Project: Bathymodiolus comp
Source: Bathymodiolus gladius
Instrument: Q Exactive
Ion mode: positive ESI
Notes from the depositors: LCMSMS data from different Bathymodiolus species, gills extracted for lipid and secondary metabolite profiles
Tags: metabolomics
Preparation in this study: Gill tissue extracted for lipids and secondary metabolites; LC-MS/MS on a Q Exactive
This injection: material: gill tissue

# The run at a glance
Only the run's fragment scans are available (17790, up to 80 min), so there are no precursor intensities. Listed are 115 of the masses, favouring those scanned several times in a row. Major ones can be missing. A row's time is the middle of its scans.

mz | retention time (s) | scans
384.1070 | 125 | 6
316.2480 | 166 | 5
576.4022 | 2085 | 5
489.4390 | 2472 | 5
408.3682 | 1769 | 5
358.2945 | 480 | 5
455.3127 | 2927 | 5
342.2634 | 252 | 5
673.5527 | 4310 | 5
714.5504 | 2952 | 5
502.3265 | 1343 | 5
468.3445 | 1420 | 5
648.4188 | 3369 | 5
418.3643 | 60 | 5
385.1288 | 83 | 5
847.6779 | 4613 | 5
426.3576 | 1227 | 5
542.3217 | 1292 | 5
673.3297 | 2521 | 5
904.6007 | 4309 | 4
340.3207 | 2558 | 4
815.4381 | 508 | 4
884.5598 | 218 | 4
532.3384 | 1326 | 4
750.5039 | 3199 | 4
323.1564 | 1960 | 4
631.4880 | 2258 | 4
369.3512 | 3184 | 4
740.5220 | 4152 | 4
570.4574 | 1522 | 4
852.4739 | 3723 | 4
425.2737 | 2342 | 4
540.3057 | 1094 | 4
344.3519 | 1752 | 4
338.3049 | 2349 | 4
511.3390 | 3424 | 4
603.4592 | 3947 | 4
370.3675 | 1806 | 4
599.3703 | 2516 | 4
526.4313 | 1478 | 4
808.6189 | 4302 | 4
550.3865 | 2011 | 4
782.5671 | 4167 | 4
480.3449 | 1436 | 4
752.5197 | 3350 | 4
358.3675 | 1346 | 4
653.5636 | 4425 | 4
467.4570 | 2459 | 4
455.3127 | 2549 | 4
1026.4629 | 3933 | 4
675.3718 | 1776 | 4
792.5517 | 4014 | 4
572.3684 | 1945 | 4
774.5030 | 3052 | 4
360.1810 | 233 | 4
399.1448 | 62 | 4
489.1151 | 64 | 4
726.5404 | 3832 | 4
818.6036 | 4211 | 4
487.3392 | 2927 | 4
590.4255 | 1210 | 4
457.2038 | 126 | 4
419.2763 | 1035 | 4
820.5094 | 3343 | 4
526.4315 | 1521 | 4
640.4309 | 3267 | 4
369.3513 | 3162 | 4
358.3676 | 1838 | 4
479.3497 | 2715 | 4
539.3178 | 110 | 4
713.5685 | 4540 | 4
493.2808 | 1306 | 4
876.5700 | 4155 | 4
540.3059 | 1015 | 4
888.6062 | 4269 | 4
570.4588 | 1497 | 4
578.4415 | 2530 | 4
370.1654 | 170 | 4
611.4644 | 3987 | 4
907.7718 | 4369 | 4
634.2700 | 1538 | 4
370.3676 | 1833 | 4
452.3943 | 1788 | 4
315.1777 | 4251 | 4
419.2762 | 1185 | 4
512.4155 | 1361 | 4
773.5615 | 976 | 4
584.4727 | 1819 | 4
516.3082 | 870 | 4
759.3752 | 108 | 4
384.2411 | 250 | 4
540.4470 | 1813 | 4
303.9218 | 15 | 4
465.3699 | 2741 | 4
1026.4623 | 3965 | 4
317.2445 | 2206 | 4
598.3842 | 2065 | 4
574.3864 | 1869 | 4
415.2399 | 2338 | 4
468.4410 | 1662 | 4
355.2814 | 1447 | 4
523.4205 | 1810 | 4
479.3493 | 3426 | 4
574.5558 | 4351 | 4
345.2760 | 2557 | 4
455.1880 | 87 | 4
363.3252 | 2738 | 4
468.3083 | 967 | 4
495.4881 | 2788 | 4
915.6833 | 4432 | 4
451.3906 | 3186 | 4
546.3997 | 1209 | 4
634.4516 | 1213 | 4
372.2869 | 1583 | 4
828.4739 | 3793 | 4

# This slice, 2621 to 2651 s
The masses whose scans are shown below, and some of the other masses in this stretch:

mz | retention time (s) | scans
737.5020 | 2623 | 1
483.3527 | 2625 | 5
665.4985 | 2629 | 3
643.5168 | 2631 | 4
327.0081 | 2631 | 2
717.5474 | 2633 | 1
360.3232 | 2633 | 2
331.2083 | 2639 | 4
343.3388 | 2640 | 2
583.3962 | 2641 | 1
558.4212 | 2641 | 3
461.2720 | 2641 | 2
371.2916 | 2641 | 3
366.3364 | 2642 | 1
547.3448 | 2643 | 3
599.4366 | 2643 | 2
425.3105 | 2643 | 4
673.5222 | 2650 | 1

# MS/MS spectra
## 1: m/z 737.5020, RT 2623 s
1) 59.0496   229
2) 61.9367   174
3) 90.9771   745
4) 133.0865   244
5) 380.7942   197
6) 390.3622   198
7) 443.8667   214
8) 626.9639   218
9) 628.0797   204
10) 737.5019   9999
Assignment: Small ions: 133.0865 C6H13O3+, 59.0496 C3H7O+.

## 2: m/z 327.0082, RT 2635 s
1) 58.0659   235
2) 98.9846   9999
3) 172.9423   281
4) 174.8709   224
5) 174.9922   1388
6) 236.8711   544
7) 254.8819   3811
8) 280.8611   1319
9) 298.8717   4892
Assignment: Best ion formula, uncertain: C9H19Cl3O4P+.

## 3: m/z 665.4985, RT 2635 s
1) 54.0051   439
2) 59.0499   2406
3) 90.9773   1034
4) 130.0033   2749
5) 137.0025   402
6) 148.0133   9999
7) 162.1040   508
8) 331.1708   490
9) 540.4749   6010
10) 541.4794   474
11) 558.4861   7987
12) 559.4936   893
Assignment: Ion C36H71N2NaO5P+, likely [M+Na]+ of C36H71N2O5P; structure open. This ion alone may not settle the call.
Peak formulas, by exact mass:
m/z 59.0499 C3H7O+
m/z 148.0133 C2H8NNaO3P+
m/z 540.4749 C34H63NNaO2+ (C2H8NO3P lost)

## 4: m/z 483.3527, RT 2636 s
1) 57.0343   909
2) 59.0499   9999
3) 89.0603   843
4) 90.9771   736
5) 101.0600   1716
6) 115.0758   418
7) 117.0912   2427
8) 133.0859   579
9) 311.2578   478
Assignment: Likely PPG (8), CC(O)COC(C)COC(C)COC(C)COC(C)COC(C)COC(C)COC(C)CO or a close isomer (C24H50O9, [M+H]+).
Peak formulas, by exact mass:
m/z 57.0343 C3H5O+
m/z 59.0499 C3H7O+
m/z 89.0603 C4H9O2+
m/z 101.0600 C5H9O2+
m/z 115.0758 C6H11O2+
m/z 117.0912 C6H13O2+
m/z 133.0859 C6H13O3+
Ranked candidates for C24H50O9 [M+H]+:
PPG (8), CC(O)COC(C)COC(C)COC(C)COC(C)COC(C)COC(C)COC(C)CO 0.23
CC(O)COC(C)COC(C)COC(C)COCC(C)OCC(C)OCC(C)OCC(C)O 0.13
other 0.64

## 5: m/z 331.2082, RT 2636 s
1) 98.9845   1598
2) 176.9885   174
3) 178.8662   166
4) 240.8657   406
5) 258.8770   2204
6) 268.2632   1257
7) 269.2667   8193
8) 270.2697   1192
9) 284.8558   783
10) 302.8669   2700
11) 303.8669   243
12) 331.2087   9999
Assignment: Best ion formula, uncertain: C15H32NaO6+. This ion alone may not settle the call. Some main peaks are unassigned, so the spectrum may be mixed.

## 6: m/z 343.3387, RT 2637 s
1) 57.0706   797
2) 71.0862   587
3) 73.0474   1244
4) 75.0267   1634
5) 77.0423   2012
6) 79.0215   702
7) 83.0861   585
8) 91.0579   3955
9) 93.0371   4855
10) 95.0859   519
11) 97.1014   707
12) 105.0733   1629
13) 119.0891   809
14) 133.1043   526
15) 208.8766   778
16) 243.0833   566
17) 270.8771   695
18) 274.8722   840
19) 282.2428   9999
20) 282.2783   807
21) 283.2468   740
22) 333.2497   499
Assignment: Small ions: 97.1014 C7H13+, 95.0859 C7H11+, 83.0861 C6H11+, 71.0862 C5H11+.

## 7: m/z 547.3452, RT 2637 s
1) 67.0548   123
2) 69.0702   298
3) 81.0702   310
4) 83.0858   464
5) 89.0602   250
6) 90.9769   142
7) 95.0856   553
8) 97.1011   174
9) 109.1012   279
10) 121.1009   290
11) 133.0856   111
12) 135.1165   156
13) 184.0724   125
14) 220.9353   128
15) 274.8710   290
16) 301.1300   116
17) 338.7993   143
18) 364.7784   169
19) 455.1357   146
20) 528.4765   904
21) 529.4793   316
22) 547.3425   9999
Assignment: Small ions: 121.1009 C9H13+, 109.1012 C8H13+, 97.1011 C7H13+, 95.0856 C7H11+, 89.0602 C4H9O2+, 83.0858 C6H11+, 81.0702 C6H9+, 69.0702 C5H9+, 67.0548 C5H7+.

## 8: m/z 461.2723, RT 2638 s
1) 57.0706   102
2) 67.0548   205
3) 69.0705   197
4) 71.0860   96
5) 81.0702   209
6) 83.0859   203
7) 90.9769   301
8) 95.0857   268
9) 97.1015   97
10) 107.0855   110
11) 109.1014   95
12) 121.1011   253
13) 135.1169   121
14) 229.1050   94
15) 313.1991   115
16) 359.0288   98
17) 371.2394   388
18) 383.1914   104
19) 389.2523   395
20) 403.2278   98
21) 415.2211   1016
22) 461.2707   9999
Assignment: Best ion formula, uncertain: C21H42NaO9+. The call may need more than this one scan.
Peak formulas, by exact mass:
m/z 57.0706 C4H9+
m/z 67.0548 C5H7+
m/z 69.0705 C5H9+
m/z 71.0860 C5H11+
m/z 81.0702 C6H9+
m/z 83.0859 C6H11+
m/z 95.0857 C7H11+
m/z 97.1015 C7H13+
m/z 107.0855 C8H11+
m/z 109.1014 C8H13+
m/z 121.1011 C9H13+
m/z 135.1169 C10H15+
m/z 229.1050 C9H18NaO5+
m/z 313.1991 C15H30NaO5+ (C6H12O4 lost)
m/z 389.2523 C18H38NaO7+ (C3H4O2 lost)
m/z 461.2707 C21H42NaO9+ (precursor)

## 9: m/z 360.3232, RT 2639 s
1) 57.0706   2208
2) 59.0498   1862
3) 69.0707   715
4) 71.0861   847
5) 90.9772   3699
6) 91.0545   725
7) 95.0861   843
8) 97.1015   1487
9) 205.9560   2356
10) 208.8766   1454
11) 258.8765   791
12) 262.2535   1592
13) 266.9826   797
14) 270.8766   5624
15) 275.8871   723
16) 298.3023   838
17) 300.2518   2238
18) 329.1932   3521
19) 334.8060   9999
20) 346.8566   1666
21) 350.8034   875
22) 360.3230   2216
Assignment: The ion is C22H43NNaO+. This ion alone may not settle the call.

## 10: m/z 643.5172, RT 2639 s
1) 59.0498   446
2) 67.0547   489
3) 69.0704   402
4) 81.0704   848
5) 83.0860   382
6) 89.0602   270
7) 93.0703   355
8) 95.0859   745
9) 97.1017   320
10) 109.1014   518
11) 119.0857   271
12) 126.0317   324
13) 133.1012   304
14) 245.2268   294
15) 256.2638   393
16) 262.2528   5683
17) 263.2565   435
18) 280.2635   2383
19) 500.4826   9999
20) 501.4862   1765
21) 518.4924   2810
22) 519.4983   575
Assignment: Tentatively CCCCCCCCCC=CCCC=CC(O)C(COP(=O)(O)CCN)NC(=O)CCCCCCCCCCCCCCC or a related isomer (C36H71N2O5P, [M+H]+).
Peak formulas, by exact mass:
m/z 59.0498 C3H7O+
m/z 67.0547 C5H7+
m/z 69.0704 C5H9+
m/z 81.0704 C6H9+
m/z 95.0859 C7H11+
m/z 109.1014 C8H13+
m/z 262.2528 C18H32N+
m/z 280.2635 C18H34NO+
m/z 500.4826 C34H62NO+
Ranked candidates for C36H71N2O5P [M+H]+:
CCCCCCCCCC=CCCC=CC(O)C(COP(=O)(O)CCN)NC(=O)CCCCCCCCCCCCCCC 0.38
other 0.62

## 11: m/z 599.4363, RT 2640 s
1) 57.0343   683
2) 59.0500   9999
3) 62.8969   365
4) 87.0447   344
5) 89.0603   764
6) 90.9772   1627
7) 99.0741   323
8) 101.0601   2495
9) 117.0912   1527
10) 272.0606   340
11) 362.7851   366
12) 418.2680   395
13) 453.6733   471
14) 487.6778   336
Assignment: Tentatively CC(O)COC(C)COC(C)COC(C)COC(C)COCC(C)OCC(C)OCC(C)OCC(C)OCC(C)O or a related isomer (C30H62O11, [M+H]+).
Peak formulas, by exact mass:
m/z 57.0343 C3H5O+
m/z 59.0500 C3H7O+
m/z 89.0603 C4H9O2+
m/z 101.0601 C5H9O2+
m/z 117.0912 C6H13O2+

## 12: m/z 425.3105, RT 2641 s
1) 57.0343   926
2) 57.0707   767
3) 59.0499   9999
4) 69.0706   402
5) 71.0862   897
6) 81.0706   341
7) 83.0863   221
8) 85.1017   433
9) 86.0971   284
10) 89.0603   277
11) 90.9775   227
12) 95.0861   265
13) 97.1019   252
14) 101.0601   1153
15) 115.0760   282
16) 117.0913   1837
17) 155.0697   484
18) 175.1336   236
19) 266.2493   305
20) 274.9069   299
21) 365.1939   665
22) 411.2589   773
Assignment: Likely PPG (7), CC(O)COC(C)COC(C)COC(C)COC(C)COC(C)COC(C)CO or a close isomer (C21H44O8, [M+H]+).
Peak formulas, by exact mass:
m/z 57.0343 C3H5O+
m/z 57.0707 C4H9+
m/z 59.0499 C3H7O+
m/z 69.0706 C5H9+
m/z 71.0862 C5H11+
m/z 85.1017 C6H13+
m/z 101.0601 C5H9O2+
m/z 117.0913 C6H13O2+
m/z 155.0697 C8H11O3+
Ranked candidates for C21H44O8 [M+H]+:
PPG (7), CC(O)COC(C)COC(C)COC(C)COC(C)COC(C)COC(C)CO 0.22
CC(O)COCC(C)OCC(C)OCC(C)OCC(C)OCC(C)OCC(C)O 0.05
other 0.73

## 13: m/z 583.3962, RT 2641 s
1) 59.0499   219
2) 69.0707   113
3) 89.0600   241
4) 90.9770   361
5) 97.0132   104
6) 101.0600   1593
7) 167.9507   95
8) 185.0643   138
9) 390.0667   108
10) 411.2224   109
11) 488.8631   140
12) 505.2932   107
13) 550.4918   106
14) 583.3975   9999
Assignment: Small ions: 101.0600 C5H9O2+, 89.0600 C4H9O2+.

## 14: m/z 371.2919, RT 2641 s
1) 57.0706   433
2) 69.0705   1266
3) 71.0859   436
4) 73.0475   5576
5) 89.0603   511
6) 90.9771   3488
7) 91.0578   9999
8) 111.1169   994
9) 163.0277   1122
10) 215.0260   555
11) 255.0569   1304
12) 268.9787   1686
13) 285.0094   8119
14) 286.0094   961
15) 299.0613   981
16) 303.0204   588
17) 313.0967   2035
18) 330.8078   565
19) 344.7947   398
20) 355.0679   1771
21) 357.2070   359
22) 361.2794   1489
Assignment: Best ion formula, uncertain: C23H40NaO2+. This ion alone may not settle the call. Some main peaks are unassigned, so the spectrum may be mixed.

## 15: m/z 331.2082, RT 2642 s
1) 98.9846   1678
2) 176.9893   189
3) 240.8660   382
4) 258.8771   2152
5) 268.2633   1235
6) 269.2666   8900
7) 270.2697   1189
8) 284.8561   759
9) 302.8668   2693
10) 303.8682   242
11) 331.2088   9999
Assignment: Best ion formula, uncertain: C15H32NaO6+. This ion alone may not settle the call. Some main peaks are unassigned, so the spectrum may be mixed.

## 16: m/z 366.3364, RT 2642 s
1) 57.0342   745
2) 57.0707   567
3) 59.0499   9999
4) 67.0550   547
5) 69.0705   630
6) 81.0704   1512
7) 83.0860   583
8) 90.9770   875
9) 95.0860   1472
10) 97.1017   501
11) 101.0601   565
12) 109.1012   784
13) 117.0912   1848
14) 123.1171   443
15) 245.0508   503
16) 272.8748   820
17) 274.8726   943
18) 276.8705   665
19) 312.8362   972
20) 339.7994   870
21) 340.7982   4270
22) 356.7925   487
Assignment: Best ion formula, uncertain: C23H44NO2+. This ion alone may not settle the call.
Peak formulas, by exact mass:
m/z 57.0342 C3H5O+
m/z 57.0707 C4H9+
m/z 59.0499 C3H7O+
m/z 67.0550 C5H7+
m/z 69.0705 C5H9+
m/z 81.0704 C6H9+
m/z 83.0860 C6H11+
m/z 95.0860 C7H11+
m/z 97.1017 C7H13+
m/z 101.0601 C5H9O2+
m/z 109.1012 C8H13+
m/z 117.0912 C6H13O2+
m/z 123.1171 C9H15+

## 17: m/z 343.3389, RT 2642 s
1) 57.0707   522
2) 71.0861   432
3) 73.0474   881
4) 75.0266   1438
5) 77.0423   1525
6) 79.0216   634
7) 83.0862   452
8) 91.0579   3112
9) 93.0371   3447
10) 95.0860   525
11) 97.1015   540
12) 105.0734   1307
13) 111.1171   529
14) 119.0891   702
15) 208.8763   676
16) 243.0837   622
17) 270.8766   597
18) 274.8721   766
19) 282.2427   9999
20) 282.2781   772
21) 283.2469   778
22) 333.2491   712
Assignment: Small ions: 111.1171 C8H15+, 97.1015 C7H13+, 95.0860 C7H11+.

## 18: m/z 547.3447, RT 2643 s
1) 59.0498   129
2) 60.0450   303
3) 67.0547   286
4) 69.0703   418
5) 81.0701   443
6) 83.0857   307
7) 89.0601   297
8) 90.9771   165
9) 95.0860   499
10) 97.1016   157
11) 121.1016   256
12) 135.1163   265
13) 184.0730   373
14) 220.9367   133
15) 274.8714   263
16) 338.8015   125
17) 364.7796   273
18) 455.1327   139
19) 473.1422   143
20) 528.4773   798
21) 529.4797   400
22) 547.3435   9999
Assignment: Small ions: 121.1016 C9H13+, 97.1016 C7H13+, 95.0860 C7H11+, 89.0601 C4H9O2+, 83.0857 C6H11+, 81.0701 C6H9+, 69.0703 C5H9+, 67.0547 C5H7+, 60.0450 C2H6NO+, 59.0498 C3H7O+.

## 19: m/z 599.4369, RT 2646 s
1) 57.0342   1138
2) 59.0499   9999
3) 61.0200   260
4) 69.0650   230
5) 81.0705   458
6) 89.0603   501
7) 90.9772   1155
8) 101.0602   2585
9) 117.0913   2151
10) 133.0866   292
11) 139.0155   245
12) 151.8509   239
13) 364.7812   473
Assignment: Tentatively CC(O)COC(C)COC(C)COC(C)COC(C)COCC(C)OCC(C)OCC(C)OCC(C)OCC(C)O or a related isomer (C30H62O11, [M+H]+).
Peak formulas, by exact mass:
m/z 57.0342 C3H5O+
m/z 59.0499 C3H7O+
m/z 81.0705 C6H9+
m/z 89.0603 C4H9O2+
m/z 101.0602 C5H9O2+
m/z 117.0913 C6H13O2+

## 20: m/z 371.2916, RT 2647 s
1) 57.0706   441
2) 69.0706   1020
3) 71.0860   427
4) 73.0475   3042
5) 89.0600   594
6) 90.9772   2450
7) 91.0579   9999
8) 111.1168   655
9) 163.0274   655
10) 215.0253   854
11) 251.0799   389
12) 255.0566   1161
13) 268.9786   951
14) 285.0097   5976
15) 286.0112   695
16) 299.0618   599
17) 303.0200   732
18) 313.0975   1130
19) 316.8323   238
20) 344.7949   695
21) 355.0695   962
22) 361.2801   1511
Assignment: Best ion formula, uncertain: C23H40NaO2+. This ion alone may not settle the call. Some main peaks are unassigned, so the spectrum may be mixed.

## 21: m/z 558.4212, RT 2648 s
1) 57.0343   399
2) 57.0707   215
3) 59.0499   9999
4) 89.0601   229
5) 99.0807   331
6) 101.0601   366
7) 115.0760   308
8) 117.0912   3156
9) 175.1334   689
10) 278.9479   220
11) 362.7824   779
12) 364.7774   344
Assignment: [M+NH4]+ of C27H56O10; best candidate, uncertain: PPG (9), CC(O)COC(C)COC(C)COC(C)COC(C)COC(C)COC(C)COC(C)COC(C)CO.
Peak formulas, by exact mass:
m/z 59.0499 C3H7O+
m/z 117.0912 C6H13O2+
m/z 175.1334 C9H19O3+
Ranked candidates for C27H56O10 [M+NH4]+:
PPG (9), CC(O)COC(C)COC(C)COC(C)COC(C)COC(C)COC(C)COC(C)COC(C)CO 0.58
other 0.42

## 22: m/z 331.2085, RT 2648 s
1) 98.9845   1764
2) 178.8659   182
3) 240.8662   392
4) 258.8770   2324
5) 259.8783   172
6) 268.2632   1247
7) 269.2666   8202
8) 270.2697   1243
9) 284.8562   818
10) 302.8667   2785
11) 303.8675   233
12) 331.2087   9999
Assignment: Best ion formula, uncertain: C15H32NaO6+. This ion alone may not settle the call. Some main peaks are unassigned, so the spectrum may be mixed.

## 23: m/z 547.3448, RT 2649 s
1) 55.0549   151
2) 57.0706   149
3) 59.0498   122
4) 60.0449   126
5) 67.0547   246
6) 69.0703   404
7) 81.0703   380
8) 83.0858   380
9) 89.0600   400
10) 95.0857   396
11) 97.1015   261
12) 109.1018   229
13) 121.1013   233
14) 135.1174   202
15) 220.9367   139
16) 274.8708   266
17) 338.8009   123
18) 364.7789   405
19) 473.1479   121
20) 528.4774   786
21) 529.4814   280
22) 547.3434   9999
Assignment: Small ions: 135.1174 C10H15+, 121.1013 C9H13+, 109.1018 C8H13+, 97.1015 C7H13+, 95.0857 C7H11+, 89.0600 C4H9O2+, 83.0858 C6H11+, 81.0703 C6H9+, 69.0703 C5H9+, 67.0547 C5H7+, 60.0449 C2H6NO+, 59.0498 C3H7O+, 57.0706 C4H9+, 55.0549 C4H7+.

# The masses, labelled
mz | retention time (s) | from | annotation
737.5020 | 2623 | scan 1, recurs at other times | not assigned (perhaps background, or a peak's tail)
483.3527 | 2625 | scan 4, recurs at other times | likely PPG (8) or an isomer, C24H50O9 [M+H]+, usually a lab contaminant (perhaps background, or a peak's tail)
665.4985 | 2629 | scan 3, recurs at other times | probably C36H71N2O5P [M+Na]+ (perhaps background, or a peak's tail)
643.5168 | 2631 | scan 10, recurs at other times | tentatively CCCCCCCCCC=CCCC=CC(O)C(COP(=O)(O)CCN)NC(=O)CCCCCCCCCCCCCCC or an isomer, C36H71N2O5P [M+H]+ (perhaps background, or a peak's tail)
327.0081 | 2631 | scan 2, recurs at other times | tentatively C9H19Cl3O4P+ (perhaps background, or a peak's tail)
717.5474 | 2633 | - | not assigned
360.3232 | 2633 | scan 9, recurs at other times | probably C22H43NNaO+ (perhaps background, or a peak's tail)
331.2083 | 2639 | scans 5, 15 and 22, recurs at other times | tentatively C15H32NaO6+ (the spectrum may be mixed) (perhaps background, or a peak's tail)
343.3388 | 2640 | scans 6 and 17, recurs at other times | not assigned (perhaps background, or a peak's tail)
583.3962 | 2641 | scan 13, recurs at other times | not assigned (perhaps background, or a peak's tail)
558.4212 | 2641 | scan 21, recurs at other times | tentatively PPG (9), C27H56O10 [M+NH4]+, usually a lab contaminant (perhaps background, or a peak's tail)
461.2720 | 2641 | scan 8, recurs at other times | tentatively C21H42NaO9+ (perhaps background, or a peak's tail)
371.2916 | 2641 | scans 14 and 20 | tentatively C23H40NaO2+ (the spectrum may be mixed)
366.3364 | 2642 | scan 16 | tentatively C23H44NO2+
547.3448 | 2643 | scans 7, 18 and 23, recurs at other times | not assigned (perhaps background, or a peak's tail)
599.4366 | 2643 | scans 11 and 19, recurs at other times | tentatively CC(O)COC(C)COC(C)COC(C)COC(C)COCC(C)OCC(C)OCC(C)OCC(C)OCC(C)O or an isomer, C30H62O11 [M+H]+, usually a lab contaminant (perhaps background, or a peak's tail)
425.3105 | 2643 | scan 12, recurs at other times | likely PPG (7) or an isomer, C21H44O8 [M+H]+, usually a lab contaminant (perhaps background, or a peak's tail)
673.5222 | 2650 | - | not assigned